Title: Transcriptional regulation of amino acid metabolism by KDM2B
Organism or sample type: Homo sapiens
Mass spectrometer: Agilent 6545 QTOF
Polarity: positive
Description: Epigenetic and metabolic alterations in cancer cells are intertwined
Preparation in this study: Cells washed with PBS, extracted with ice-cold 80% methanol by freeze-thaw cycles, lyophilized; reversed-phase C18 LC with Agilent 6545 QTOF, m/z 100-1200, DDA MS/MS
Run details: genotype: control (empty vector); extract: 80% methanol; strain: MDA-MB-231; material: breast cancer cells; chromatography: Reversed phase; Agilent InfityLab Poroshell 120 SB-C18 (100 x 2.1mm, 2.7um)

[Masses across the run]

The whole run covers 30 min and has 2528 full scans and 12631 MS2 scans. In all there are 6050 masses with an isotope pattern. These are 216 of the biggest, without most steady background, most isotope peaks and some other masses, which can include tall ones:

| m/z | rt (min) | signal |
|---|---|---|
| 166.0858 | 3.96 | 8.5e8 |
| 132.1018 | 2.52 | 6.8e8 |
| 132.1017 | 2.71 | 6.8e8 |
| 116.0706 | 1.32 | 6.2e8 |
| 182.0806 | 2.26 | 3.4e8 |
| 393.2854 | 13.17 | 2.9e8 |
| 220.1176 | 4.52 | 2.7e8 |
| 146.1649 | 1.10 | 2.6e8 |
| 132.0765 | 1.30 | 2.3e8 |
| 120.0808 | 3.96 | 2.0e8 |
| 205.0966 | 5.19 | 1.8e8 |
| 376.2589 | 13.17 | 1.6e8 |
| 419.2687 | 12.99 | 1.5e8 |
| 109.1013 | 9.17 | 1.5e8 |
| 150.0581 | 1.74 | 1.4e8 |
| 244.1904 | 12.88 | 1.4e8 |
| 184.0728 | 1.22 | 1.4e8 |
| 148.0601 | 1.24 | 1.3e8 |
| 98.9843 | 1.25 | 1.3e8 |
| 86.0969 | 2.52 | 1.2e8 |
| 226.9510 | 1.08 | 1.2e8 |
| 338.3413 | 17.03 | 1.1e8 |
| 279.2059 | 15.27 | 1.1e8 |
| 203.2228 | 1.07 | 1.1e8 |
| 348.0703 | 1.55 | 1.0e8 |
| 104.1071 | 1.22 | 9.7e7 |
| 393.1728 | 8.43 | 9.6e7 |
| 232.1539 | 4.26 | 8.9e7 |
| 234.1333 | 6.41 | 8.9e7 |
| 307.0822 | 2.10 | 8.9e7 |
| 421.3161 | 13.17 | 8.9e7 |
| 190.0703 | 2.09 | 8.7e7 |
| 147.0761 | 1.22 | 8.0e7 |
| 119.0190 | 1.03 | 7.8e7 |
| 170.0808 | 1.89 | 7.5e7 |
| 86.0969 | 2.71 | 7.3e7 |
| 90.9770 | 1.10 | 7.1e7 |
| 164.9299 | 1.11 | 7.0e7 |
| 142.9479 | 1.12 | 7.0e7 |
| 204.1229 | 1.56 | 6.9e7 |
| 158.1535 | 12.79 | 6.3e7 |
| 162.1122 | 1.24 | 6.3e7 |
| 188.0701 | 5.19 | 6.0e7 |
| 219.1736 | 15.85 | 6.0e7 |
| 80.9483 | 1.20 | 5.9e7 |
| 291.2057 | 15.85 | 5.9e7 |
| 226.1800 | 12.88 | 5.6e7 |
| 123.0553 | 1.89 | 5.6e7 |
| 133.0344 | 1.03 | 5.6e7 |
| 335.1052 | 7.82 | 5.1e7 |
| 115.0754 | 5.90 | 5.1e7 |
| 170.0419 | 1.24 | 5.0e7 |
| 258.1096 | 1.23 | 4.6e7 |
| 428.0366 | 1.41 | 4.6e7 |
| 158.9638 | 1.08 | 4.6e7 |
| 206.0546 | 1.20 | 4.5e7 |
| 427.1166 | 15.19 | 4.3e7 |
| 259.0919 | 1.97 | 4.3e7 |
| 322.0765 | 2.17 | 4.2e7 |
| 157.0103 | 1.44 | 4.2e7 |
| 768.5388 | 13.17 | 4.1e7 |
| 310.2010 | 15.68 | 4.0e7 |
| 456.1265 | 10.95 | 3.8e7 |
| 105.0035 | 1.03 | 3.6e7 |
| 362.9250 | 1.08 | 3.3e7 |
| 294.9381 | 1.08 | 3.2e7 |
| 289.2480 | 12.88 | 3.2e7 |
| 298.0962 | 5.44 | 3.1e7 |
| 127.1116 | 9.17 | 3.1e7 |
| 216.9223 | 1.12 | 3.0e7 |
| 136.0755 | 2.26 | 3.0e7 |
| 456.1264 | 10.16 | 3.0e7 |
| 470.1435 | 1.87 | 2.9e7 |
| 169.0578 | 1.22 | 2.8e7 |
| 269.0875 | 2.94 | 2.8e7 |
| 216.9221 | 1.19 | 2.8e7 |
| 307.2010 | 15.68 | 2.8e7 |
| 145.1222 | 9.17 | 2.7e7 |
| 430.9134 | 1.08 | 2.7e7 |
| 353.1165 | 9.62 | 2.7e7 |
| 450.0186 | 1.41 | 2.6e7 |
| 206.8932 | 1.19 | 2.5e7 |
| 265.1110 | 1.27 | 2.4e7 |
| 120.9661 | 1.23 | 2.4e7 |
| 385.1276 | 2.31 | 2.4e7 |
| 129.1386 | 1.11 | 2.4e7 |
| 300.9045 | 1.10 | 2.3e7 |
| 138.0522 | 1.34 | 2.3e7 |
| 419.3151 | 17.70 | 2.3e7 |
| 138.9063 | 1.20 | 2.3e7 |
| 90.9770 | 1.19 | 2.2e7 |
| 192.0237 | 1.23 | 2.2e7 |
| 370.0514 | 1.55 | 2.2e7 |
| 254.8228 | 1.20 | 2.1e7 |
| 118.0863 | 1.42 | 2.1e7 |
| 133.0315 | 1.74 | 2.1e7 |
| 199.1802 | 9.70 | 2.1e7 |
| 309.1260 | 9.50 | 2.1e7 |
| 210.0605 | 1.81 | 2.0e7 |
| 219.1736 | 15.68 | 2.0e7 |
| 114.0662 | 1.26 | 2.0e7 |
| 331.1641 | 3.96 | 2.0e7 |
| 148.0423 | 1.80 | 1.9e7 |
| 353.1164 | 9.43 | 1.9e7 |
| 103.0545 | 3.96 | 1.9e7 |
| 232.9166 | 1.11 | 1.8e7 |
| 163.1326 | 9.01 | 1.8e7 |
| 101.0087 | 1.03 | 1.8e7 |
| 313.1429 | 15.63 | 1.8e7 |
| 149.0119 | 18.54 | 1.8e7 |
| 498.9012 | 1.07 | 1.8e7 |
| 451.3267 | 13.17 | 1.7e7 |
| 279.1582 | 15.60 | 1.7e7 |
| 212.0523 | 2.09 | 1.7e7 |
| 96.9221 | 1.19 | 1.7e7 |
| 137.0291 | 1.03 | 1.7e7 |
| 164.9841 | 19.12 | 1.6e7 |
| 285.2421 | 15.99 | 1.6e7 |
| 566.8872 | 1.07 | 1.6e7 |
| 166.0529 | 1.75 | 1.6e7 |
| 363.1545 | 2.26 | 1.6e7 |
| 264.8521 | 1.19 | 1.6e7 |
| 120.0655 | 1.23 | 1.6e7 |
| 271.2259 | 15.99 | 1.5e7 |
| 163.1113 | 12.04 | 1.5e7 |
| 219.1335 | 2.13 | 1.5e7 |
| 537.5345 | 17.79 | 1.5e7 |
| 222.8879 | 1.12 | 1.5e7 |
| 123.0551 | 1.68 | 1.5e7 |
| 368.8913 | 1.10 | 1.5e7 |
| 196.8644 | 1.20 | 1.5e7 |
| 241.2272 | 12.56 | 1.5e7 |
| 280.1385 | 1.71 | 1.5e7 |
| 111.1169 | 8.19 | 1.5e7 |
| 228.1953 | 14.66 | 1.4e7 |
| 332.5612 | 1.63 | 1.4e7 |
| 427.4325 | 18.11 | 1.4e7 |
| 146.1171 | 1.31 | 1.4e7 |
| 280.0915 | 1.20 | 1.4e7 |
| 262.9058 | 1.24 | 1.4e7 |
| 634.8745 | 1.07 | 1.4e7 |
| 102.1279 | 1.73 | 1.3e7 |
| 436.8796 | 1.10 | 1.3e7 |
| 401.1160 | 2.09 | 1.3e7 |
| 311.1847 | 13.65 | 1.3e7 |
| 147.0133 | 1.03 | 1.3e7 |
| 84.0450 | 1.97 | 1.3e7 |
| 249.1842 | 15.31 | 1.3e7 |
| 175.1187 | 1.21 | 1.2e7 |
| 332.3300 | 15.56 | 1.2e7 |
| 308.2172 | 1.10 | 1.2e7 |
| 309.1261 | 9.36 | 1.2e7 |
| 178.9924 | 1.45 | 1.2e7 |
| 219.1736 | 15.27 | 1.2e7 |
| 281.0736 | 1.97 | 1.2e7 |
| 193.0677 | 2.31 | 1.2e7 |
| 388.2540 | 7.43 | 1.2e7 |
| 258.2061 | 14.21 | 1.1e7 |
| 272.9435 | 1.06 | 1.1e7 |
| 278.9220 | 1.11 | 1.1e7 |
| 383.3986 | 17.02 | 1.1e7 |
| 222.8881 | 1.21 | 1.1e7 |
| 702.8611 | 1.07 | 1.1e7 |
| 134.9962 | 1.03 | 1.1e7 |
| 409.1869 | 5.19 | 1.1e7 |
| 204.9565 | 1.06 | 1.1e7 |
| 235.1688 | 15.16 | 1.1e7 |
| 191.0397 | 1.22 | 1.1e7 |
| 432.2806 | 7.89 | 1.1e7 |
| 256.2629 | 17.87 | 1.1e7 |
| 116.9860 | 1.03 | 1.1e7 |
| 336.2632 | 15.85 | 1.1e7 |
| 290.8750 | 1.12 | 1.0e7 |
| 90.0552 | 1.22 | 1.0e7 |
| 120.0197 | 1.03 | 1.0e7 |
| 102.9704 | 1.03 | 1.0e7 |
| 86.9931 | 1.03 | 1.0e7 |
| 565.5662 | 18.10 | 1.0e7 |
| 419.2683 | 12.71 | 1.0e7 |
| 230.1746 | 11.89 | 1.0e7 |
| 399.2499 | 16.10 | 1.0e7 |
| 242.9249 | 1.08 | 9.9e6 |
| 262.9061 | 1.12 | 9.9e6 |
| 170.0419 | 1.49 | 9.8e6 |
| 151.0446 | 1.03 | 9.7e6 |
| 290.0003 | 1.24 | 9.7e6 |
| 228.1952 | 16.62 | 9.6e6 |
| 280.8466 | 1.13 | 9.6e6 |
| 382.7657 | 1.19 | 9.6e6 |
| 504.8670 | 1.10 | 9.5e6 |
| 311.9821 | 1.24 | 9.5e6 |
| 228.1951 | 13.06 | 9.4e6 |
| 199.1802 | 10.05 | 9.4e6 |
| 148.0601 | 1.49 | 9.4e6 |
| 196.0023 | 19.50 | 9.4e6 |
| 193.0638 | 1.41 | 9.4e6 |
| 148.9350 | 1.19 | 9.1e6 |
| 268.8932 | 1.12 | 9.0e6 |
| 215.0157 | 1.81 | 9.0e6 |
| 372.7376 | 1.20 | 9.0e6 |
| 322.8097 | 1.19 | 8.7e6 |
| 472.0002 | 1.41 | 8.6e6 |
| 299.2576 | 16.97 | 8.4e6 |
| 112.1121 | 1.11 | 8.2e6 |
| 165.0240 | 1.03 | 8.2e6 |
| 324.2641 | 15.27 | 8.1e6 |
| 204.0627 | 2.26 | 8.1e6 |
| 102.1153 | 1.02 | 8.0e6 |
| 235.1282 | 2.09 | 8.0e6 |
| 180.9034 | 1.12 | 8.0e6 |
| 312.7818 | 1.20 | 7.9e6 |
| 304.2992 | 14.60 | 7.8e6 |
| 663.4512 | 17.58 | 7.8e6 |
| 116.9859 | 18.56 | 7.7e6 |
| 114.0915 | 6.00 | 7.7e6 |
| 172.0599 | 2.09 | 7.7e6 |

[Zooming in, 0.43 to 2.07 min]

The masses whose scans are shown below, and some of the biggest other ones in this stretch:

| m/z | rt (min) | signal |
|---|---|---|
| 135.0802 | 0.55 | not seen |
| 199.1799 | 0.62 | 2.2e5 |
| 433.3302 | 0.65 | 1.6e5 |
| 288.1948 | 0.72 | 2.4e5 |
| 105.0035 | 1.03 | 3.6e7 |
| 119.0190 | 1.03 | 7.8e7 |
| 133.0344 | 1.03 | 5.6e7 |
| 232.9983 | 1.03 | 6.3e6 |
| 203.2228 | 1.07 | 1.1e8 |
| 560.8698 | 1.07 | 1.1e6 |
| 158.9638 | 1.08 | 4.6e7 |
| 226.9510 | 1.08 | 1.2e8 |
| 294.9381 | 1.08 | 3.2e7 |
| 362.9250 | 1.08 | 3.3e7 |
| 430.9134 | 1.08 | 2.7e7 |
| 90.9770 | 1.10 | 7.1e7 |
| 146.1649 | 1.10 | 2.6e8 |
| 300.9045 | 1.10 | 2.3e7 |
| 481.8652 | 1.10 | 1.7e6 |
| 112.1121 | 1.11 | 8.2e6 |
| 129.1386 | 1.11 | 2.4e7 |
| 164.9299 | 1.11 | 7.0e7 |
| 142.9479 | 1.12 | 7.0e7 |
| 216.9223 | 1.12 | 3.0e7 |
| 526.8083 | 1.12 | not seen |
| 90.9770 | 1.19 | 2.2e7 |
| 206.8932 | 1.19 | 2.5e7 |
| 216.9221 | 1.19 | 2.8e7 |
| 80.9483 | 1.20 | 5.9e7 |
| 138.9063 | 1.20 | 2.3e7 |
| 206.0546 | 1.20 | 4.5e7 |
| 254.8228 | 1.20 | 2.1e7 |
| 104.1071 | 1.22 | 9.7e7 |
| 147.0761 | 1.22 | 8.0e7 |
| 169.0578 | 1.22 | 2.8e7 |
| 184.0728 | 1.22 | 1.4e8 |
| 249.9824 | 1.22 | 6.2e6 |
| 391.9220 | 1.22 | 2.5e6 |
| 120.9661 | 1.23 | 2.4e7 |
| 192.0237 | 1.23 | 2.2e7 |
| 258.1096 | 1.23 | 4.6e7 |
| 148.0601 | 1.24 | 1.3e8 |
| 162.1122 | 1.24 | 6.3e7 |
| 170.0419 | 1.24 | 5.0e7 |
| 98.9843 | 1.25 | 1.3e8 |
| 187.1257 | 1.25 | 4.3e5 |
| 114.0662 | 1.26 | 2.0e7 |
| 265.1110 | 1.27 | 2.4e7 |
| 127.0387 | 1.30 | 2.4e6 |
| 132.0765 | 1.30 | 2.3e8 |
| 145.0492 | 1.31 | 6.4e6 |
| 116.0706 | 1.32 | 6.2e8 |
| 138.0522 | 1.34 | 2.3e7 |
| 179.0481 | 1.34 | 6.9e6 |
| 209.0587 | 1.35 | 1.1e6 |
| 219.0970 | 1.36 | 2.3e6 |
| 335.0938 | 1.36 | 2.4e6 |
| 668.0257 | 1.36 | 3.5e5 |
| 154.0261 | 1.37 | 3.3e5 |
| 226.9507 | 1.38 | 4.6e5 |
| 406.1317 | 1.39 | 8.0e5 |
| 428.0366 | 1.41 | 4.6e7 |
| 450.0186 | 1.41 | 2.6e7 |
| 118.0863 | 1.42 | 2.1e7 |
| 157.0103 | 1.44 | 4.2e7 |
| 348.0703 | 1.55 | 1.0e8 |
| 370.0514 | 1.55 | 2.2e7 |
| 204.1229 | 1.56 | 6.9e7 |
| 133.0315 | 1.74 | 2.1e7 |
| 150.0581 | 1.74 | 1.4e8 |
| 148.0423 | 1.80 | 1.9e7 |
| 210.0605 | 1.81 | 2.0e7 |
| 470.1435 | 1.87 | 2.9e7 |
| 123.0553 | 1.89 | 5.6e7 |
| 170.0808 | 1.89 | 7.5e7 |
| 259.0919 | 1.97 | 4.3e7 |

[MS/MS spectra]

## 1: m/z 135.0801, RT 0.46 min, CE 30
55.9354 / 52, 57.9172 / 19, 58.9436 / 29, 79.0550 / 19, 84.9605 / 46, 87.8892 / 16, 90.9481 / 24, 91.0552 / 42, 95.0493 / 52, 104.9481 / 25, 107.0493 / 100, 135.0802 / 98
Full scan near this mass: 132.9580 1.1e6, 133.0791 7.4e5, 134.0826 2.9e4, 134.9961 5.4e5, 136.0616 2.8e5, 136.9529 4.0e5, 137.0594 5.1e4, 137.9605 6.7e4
Composition C9H11O+; not identified further.
Fragment ions:
- 79.0550: C6H7+ loss of C3H4O
- 91.0552: C7H7+ loss of C2H4O
- 95.0493: C6H7O+ loss of C3H4
- 107.0493: C7H7O+ loss of C2H4
- 135.0802: C9H11O+ precursor

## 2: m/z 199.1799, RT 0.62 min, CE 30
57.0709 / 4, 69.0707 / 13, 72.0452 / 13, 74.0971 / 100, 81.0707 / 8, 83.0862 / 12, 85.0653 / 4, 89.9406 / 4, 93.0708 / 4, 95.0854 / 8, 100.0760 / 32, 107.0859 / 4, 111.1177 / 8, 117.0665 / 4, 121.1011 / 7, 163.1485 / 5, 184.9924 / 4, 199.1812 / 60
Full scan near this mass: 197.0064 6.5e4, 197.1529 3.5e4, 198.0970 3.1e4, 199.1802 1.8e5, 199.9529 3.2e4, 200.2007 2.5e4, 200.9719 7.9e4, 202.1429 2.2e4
Likely formula C11H22N2O ([M+H]+, ion C11H23N2O+).
Fragment ions:
- 69.0707: C5H9+
- 72.0452: C3H6NO+
- 74.0971: C4H12N+
- 81.0707: C6H9+
- 83.0862: C6H11+
- 85.0653: C5H9O+
- 93.0708: C7H9+
- 95.0854: C7H11+
- 100.0760: C5H10NO+ loss of C6H13N
- 111.1177: C8H15+ loss of C3H8N2O
- 121.1011: C9H13+
- 199.1812: C11H23N2O+ precursor
Chance of each structure for C11H22N2O [M+H]+:
- 3-cyclohexyl-1,1-diethylurea, CCN(CC)C(=O)NC1CCCCC1 0.17
- not listed 0.83

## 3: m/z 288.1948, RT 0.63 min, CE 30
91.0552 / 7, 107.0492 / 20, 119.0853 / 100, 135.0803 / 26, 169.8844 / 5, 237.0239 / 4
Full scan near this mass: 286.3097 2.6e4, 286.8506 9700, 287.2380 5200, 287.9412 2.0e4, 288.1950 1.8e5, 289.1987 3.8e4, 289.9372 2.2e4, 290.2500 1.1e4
Likely formula C18H22O2 ([M+NH4]+, ion C18H26NO2+).
Fragment ions:
- 91.0552: C7H7+
- 107.0492: C7H7O+
- 119.0853: C9H11+
- 135.0803: C9H11O+
Chance of each structure for C18H22O2 [M+NH4]+:
- Dicumyl peroxide, CC(C)(OOC(C)(C)c1ccccc1)c1ccccc1 0.10
- not listed 0.90

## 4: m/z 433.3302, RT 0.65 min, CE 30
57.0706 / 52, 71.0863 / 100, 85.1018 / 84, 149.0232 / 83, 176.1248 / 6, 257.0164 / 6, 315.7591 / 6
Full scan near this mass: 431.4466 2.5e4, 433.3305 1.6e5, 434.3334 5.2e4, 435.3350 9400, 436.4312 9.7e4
Composition C27H45O4+; not identified further. Class: Benzene and substituted derivatives.
Fragment ions:
- 57.0706: C4H9+
- 71.0863: C5H11+
- 85.1018: C6H13+
- 149.0232: C8H5O3+

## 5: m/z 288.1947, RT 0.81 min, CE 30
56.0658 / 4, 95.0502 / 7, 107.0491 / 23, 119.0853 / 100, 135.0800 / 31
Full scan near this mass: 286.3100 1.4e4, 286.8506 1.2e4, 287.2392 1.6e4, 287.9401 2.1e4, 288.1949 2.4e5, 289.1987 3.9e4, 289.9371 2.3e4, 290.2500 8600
Likely formula C18H22O2 ([M+NH4]+, ion C18H26NO2+).
Fragment ions:
- 95.0502: C6H7O+
- 107.0491: C7H7O+
- 119.0853: C9H11+
- 135.0800: C9H11O+
Chance of each structure for C18H22O2 [M+NH4]+:
- Dicumyl peroxide, CC(C)(OOC(C)(C)c1ccccc1)c1ccccc1 0.10
- not listed 0.90

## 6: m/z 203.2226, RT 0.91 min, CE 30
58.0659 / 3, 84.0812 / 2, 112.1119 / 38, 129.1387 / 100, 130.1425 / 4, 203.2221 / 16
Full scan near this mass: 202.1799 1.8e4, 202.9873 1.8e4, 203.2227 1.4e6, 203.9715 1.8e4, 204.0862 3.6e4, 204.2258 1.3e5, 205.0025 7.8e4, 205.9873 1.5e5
Spermine, C10H26N4, [M+H]+, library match (level 2). SMILES NCCCNCCCCNCCCN.
Fragment ions:
- 58.0659: C3H8N+
- 84.0812: C5H10N+
- 129.1387: C7H17N2+ (*CCCCNCCCN)
- 203.2221: C10H27N4+ precursor

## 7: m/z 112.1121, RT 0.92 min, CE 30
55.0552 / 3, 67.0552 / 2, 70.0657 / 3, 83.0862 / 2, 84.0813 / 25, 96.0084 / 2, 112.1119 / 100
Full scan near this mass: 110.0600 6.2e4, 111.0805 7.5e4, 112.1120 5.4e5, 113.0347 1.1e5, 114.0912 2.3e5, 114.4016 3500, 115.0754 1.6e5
Composition C7H14N+; not identified further. May be an in-source fragment.
Fragment ions:
- 55.0552: C4H7+ loss of C3H7N
- 67.0552: C5H7+ loss of C2H7N
- 70.0657: C4H8N+ loss of C3H6
- 83.0862: C6H11+ loss of CH3N
- 84.0813: C5H10N+ loss of C2H4
- 112.1119: C7H14N+ precursor

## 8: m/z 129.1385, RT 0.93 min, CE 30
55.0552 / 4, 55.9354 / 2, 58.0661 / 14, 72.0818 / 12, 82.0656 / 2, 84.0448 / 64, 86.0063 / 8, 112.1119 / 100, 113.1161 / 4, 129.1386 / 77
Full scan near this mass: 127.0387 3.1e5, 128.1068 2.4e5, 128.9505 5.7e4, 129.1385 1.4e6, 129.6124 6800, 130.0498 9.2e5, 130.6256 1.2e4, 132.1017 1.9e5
Composition C7H17N2+; not identified further. May be an in-source fragment.
Fragment ions:
- 58.0661: C3H8N+ loss of C4H9N
- 72.0818: C4H10N+ loss of C3H7N
- 112.1119: C7H14N+ loss of NH3
- 129.1386: C7H17N2+ precursor

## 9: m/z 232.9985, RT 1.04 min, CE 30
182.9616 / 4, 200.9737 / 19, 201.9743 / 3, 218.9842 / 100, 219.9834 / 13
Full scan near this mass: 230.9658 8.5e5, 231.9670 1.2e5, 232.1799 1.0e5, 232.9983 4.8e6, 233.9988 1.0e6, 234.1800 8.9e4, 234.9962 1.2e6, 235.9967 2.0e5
Reads as inorganic or metal-containing ion.

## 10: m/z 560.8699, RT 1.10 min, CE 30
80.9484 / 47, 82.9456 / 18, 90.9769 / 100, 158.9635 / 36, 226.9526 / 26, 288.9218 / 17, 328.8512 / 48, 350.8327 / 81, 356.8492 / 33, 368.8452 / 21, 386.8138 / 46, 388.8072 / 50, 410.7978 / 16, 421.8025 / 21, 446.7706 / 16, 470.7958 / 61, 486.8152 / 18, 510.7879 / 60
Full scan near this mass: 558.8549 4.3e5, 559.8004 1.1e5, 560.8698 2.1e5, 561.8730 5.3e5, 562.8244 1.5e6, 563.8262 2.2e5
Reads as inorganic or metal-containing ion.

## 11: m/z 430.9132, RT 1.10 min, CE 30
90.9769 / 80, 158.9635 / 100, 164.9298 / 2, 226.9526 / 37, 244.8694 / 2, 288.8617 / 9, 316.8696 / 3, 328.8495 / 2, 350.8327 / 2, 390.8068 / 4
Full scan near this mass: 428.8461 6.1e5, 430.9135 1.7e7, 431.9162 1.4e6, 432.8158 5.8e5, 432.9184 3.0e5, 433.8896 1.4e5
Reads as salt cluster ion.

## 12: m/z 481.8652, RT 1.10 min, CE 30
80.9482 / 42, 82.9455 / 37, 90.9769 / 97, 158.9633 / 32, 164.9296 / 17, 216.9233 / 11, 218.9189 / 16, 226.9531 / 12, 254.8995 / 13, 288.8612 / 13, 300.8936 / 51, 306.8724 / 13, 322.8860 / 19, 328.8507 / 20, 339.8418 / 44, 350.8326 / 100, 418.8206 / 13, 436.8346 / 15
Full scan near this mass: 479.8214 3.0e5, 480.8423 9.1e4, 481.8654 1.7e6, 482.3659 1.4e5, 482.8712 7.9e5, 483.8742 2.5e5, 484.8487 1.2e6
Reads as inorganic or metal-containing ion.

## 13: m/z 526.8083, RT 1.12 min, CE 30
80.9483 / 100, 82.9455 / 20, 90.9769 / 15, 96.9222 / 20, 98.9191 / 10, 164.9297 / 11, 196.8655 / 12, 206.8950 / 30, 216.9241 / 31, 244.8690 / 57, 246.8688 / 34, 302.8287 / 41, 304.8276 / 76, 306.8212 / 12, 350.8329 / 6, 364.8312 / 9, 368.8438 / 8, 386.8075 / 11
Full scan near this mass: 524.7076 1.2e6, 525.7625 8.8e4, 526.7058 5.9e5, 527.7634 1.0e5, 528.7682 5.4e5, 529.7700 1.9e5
Reads as inorganic or metal-containing ion.

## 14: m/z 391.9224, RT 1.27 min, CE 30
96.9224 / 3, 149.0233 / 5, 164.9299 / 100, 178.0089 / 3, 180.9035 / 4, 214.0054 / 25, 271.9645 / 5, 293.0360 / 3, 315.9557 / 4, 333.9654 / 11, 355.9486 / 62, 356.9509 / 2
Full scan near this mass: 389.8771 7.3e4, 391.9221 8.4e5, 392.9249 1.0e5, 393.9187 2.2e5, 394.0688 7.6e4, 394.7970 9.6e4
Reads as inorganic or metal-containing ion.

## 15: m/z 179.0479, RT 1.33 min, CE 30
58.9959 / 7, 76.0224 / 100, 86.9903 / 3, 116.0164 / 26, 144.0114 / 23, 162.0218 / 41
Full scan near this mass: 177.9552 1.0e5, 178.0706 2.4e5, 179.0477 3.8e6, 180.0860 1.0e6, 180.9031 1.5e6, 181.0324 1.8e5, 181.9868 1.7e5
Cys-gly, NC(CS)C(=O)NCC(=O)O or a close isomer (C5H10N2O3S, [M+H]+).
Fragment ions:
- 58.9959: C2H3S+
- 76.0224: C2H6NS+
- 116.0164: C4H6NOS+ loss of CH5NO2
- 144.0114: C5H6NO2S+ loss of H2O + NH3
- 162.0218: C5H8NO3S+ loss of NH3

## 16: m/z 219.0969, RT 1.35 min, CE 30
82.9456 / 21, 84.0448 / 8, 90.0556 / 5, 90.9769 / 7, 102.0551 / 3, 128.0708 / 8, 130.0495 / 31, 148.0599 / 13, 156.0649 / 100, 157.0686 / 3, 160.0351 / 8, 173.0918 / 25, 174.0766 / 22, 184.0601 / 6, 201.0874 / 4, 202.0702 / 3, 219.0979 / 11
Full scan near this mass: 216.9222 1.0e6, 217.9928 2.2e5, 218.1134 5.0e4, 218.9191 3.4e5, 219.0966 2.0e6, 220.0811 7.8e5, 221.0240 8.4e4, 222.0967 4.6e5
Composition C8H15N2O5+; not identified further. A better scan would help confirm this.

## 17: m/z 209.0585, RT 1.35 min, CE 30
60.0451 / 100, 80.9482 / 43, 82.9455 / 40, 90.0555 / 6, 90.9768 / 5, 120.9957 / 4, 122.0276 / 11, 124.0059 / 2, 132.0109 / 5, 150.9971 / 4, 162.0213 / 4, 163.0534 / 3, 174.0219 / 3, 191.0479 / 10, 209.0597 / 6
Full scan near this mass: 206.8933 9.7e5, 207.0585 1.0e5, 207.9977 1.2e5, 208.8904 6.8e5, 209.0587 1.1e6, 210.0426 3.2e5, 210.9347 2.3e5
Tentatively Ser-Cys, NC(CO)C(=O)NC(CS)C(=O)O or a related isomer (C6H12N2O4S, [M+H]+).
Fragment ions:
- 60.0451: C2H6NO+
- 90.0555: C3H8NO2+
- 122.0276: C3H8NO2S+ loss of C3H5NO2
- 132.0109: C4H6NO2S+ loss of C2H7NO2
- 209.0597: C6H13N2O4S+ precursor

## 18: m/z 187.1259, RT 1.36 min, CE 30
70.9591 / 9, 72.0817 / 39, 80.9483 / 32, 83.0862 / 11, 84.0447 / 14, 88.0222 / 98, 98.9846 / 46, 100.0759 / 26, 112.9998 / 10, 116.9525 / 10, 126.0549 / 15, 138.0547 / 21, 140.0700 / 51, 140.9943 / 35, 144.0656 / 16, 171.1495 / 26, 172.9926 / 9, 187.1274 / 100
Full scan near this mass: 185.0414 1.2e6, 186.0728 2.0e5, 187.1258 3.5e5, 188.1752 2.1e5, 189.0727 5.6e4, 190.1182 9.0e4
Low-mass fragments fit 83.0862 C6H11+.

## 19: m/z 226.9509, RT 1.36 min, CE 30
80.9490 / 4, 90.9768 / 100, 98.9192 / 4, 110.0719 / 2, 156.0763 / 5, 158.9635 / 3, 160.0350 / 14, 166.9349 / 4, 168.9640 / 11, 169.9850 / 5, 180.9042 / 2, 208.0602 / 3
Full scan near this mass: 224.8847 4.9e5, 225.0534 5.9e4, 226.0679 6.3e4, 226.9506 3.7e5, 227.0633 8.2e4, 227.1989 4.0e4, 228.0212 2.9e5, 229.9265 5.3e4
Reads as salt cluster ion.

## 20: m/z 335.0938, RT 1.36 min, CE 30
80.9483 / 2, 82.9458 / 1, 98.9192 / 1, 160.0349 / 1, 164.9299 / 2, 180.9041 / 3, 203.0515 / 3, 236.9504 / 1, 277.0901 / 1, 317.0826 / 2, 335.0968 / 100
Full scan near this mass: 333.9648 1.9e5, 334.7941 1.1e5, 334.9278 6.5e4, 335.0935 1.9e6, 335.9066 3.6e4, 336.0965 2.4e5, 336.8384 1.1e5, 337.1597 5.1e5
Likely formula C11H20O10 ([M+Na]+, ion C11H20NaO10+).

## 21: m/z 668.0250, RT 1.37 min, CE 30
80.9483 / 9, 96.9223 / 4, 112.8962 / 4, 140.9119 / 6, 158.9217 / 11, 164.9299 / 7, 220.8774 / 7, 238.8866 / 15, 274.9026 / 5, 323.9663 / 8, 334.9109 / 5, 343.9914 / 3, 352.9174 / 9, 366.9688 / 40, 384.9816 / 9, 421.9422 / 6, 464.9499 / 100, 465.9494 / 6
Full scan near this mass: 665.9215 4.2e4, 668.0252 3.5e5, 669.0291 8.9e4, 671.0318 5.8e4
Reads as inorganic or metal-containing ion.

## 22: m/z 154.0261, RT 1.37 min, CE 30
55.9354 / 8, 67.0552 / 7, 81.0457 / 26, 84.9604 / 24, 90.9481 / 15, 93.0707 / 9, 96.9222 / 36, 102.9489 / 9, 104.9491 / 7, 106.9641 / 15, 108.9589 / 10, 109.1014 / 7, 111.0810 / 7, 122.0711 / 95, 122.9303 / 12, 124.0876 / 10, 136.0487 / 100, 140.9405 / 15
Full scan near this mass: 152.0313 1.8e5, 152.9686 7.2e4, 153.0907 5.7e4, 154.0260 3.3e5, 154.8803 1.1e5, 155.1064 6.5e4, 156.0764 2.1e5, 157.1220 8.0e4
Best ion formula, uncertain: C5H9KNO2+. Another ion of the same compound would help confirm this. Much of the strong signal is not assigned to this ion.

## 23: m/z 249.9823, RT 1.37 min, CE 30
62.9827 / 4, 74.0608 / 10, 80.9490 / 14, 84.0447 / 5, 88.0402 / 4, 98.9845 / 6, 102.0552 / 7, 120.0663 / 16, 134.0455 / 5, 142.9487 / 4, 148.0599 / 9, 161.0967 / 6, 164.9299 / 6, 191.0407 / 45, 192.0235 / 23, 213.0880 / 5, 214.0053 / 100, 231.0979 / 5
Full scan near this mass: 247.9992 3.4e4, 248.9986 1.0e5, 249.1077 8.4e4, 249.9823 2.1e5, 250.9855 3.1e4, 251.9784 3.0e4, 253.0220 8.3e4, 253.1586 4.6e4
No annotation.

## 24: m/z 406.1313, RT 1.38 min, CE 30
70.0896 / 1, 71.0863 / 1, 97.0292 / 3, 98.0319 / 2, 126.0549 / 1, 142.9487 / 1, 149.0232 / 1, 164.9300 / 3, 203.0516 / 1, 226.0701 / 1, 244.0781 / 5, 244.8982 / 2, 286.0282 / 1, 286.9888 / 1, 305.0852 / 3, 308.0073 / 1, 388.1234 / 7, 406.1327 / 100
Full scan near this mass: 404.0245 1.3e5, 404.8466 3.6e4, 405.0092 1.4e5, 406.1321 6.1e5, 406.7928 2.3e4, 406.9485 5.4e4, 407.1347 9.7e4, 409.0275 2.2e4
Likely Gal.beta.1-4GlcNAc, CC(=O)NC1C(O)OC(CO)C(OC2OC(CO)C(O)C(O)C2O)C1O or a close isomer (C14H25NO11, [M+Na]+).

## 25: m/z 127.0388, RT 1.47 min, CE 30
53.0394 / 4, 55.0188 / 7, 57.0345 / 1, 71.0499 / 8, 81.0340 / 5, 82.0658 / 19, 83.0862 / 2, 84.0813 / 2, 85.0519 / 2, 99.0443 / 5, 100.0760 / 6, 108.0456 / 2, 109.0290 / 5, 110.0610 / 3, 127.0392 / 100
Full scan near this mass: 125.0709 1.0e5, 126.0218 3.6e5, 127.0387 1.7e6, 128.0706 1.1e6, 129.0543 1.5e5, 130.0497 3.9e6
Losses from the precursor: H2O to 109.0290, CO to 99.0443, CH2O2 to 81.0340, C2H2O3 to 53.0394. Low-mass fragments fit 109.0290 C6H5O2+, 99.0443 C5H7O2+, 81.0340 C5H5O+, 71.0499 C4H7O+.

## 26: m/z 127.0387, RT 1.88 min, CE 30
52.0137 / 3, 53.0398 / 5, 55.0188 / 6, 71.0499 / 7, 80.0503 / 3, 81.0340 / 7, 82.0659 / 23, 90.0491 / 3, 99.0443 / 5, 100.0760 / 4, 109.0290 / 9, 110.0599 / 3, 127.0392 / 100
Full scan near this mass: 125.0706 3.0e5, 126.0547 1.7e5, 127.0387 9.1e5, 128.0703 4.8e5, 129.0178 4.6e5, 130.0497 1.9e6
Composition C6H7O3+; not identified further.

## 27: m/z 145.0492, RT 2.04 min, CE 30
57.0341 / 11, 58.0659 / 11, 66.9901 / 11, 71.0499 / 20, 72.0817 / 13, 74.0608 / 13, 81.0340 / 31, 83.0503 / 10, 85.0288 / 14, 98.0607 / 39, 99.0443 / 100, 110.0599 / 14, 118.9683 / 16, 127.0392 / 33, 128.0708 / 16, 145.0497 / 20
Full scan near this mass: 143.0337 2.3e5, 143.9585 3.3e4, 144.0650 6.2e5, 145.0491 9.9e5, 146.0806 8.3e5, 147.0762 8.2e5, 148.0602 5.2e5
Composition C6H9O4+; not identified further. May be an in-source fragment.
Fragment ions:
- 57.0341: C3H5O+ loss of C3H4O3
- 71.0499: C4H7O+ loss of C2H2O3
- 81.0340: C5H5O+ loss of CH2O2 + H2O
- 83.0503: C5H7O+ loss of CH2O3
- 85.0288: C4H5O2+ loss of C2H4O2
- 99.0443: C5H7O2+ loss of CH2O2
- 127.0392: C6H7O3+ loss of H2O
- 145.0497: C6H9O4+ precursor

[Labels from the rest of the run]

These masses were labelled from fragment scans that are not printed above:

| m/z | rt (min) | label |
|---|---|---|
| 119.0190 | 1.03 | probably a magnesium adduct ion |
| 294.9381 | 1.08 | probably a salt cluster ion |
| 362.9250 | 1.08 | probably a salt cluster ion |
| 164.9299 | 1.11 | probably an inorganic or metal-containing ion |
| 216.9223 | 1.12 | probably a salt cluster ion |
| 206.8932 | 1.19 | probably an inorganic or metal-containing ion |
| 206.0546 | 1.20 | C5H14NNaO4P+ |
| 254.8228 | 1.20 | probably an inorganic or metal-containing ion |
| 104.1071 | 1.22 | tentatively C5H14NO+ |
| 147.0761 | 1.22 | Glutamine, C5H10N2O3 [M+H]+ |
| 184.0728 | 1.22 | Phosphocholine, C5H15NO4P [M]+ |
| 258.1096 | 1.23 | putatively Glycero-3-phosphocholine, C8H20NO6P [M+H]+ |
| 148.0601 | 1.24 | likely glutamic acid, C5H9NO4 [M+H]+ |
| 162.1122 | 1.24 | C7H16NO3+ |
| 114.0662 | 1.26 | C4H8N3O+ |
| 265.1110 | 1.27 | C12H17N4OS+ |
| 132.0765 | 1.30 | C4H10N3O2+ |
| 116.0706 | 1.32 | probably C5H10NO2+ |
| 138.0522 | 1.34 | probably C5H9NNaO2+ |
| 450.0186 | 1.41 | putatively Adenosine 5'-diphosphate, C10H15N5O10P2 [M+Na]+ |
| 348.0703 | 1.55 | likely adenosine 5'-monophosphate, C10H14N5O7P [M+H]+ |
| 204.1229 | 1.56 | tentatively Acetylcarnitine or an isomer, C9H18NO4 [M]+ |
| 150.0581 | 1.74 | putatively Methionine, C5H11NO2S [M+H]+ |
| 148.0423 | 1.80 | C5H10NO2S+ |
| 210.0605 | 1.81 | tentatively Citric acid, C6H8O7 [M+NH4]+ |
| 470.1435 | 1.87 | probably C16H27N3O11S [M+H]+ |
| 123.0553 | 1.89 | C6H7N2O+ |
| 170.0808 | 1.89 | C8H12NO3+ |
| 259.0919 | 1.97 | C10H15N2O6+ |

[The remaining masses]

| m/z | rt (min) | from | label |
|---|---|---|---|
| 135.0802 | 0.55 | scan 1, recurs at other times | C9H11O+ (not in the survey scan, so doubtful) (perhaps background, or a peak's tail) |
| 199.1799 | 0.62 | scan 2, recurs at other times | probably C11H22N2O [M+H]+ (perhaps background, or a peak's tail) |
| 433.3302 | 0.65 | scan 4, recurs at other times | C27H45O4+ (perhaps background, or a peak's tail) |
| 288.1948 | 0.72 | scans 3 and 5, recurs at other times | probably C18H22O2 [M+NH4]+ (perhaps background, or a peak's tail) |
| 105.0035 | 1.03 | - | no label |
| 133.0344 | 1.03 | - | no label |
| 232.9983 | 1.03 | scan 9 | probably an inorganic or metal-containing ion |
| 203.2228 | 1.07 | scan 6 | putatively Spermine, C10H26N4 [M+H]+ |
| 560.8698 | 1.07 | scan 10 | probably an inorganic or metal-containing ion |
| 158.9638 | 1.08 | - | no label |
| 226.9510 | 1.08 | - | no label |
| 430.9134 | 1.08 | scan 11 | probably a salt cluster ion |
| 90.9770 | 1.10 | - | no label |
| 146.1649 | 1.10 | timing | probably [M+NH4]+ of the molecule that gives 129.1386 (C7H16N2) |
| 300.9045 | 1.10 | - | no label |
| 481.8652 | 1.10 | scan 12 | probably an inorganic or metal-containing ion |
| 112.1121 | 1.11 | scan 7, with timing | probably [M+H-NH3]+ of the molecule that gives 129.1386 (C7H16N2) |
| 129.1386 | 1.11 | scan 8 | C7H17N2+, which with 146.1649 and 112.1121 fits [M+H]+ of C7H16N2 |
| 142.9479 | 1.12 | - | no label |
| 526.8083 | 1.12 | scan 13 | probably an inorganic or metal-containing ion (not in the survey scan, so doubtful) |
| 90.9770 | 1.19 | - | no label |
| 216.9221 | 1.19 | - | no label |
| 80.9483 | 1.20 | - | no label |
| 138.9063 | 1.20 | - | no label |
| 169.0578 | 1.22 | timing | probably [M+Na]+ of the molecule that gives 147.0761 (Glutamine) |
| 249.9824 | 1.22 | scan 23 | no label |
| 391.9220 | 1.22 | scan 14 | probably an inorganic or metal-containing ion |
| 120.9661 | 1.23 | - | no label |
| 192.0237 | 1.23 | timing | probably [M+2Na-H]+ of the molecule that gives 148.0601 (likely glutamic acid) |
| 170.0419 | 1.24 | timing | probably [M+Na]+ of the molecule that gives 148.0601 (likely glutamic acid) |
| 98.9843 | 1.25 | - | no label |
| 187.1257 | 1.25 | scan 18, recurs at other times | no label (perhaps background, or a peak's tail) |
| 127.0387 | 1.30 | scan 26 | probably C6H7O3+ |
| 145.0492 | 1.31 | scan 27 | C6H9O4+ |
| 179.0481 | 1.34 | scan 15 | Cys-gly or an isomer, C5H10N2O3S [M+H]+ |
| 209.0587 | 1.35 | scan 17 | tentatively Ser-Cys or an isomer, C6H12N2O4S [M+H]+ |
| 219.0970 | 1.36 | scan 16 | probably C8H15N2O5+ |
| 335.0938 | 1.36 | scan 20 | probably C11H20O10 [M+Na]+ |
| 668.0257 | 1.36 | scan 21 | probably an inorganic or metal-containing ion |
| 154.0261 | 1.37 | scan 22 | tentatively C5H9KNO2+ (the spectrum may be mixed) |
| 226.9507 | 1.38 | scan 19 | probably a salt cluster ion |
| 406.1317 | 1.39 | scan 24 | likely Gal.beta.1-4GlcNAc or an isomer, C14H25NO11 [M+Na]+ |
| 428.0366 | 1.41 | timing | probably [M+H]+ of the molecule that gives 450.0186 (putatively Adenosine 5'-diphosphate) |
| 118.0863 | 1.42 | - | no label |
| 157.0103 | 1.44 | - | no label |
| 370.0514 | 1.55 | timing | probably [M+Na]+ of the molecule that gives 348.0703 (likely adenosine 5'-monophosphate) |
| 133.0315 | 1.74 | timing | probably [M+H-NH3]+ of the molecule that gives 150.0581 (putatively Methionine) |

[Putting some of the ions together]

- At 1.11 min, 3 masses probably come from one molecule, C7H16N2: 129.1386 [M+H]+, 146.1649 [M+NH4]+ and 112.1121 [M+H-NH3]+.
- At 1.22 min, 2 masses probably come from one molecule, Glutamine (C5H10N2O3): 147.0761 [M+H]+ and 169.0578 [M+Na]+.
- At 1.24 min, 3 masses probably come from one molecule, likely glutamic acid (C5H9NO4): 148.0601 [M+H]+, 170.0419 [M+Na]+ and 192.0237 [M+2Na-H]+.
- At 1.41 min, 2 masses probably come from one molecule, putatively Adenosine 5'-diphosphate (C10H15N5O10P2): 450.0186 [M+Na]+ and 428.0366 [M+H]+.
- At 1.55 min, 2 masses probably come from one molecule, likely adenosine 5'-monophosphate (C10H14N5O7P): 348.0703 [M+H]+ and 370.0514 [M+Na]+.
- At 1.74 min, 2 masses probably come from one molecule, putatively Methionine (C5H11NO2S): 150.0581 [M+H]+ and 133.0315 [M+H-NH3]+.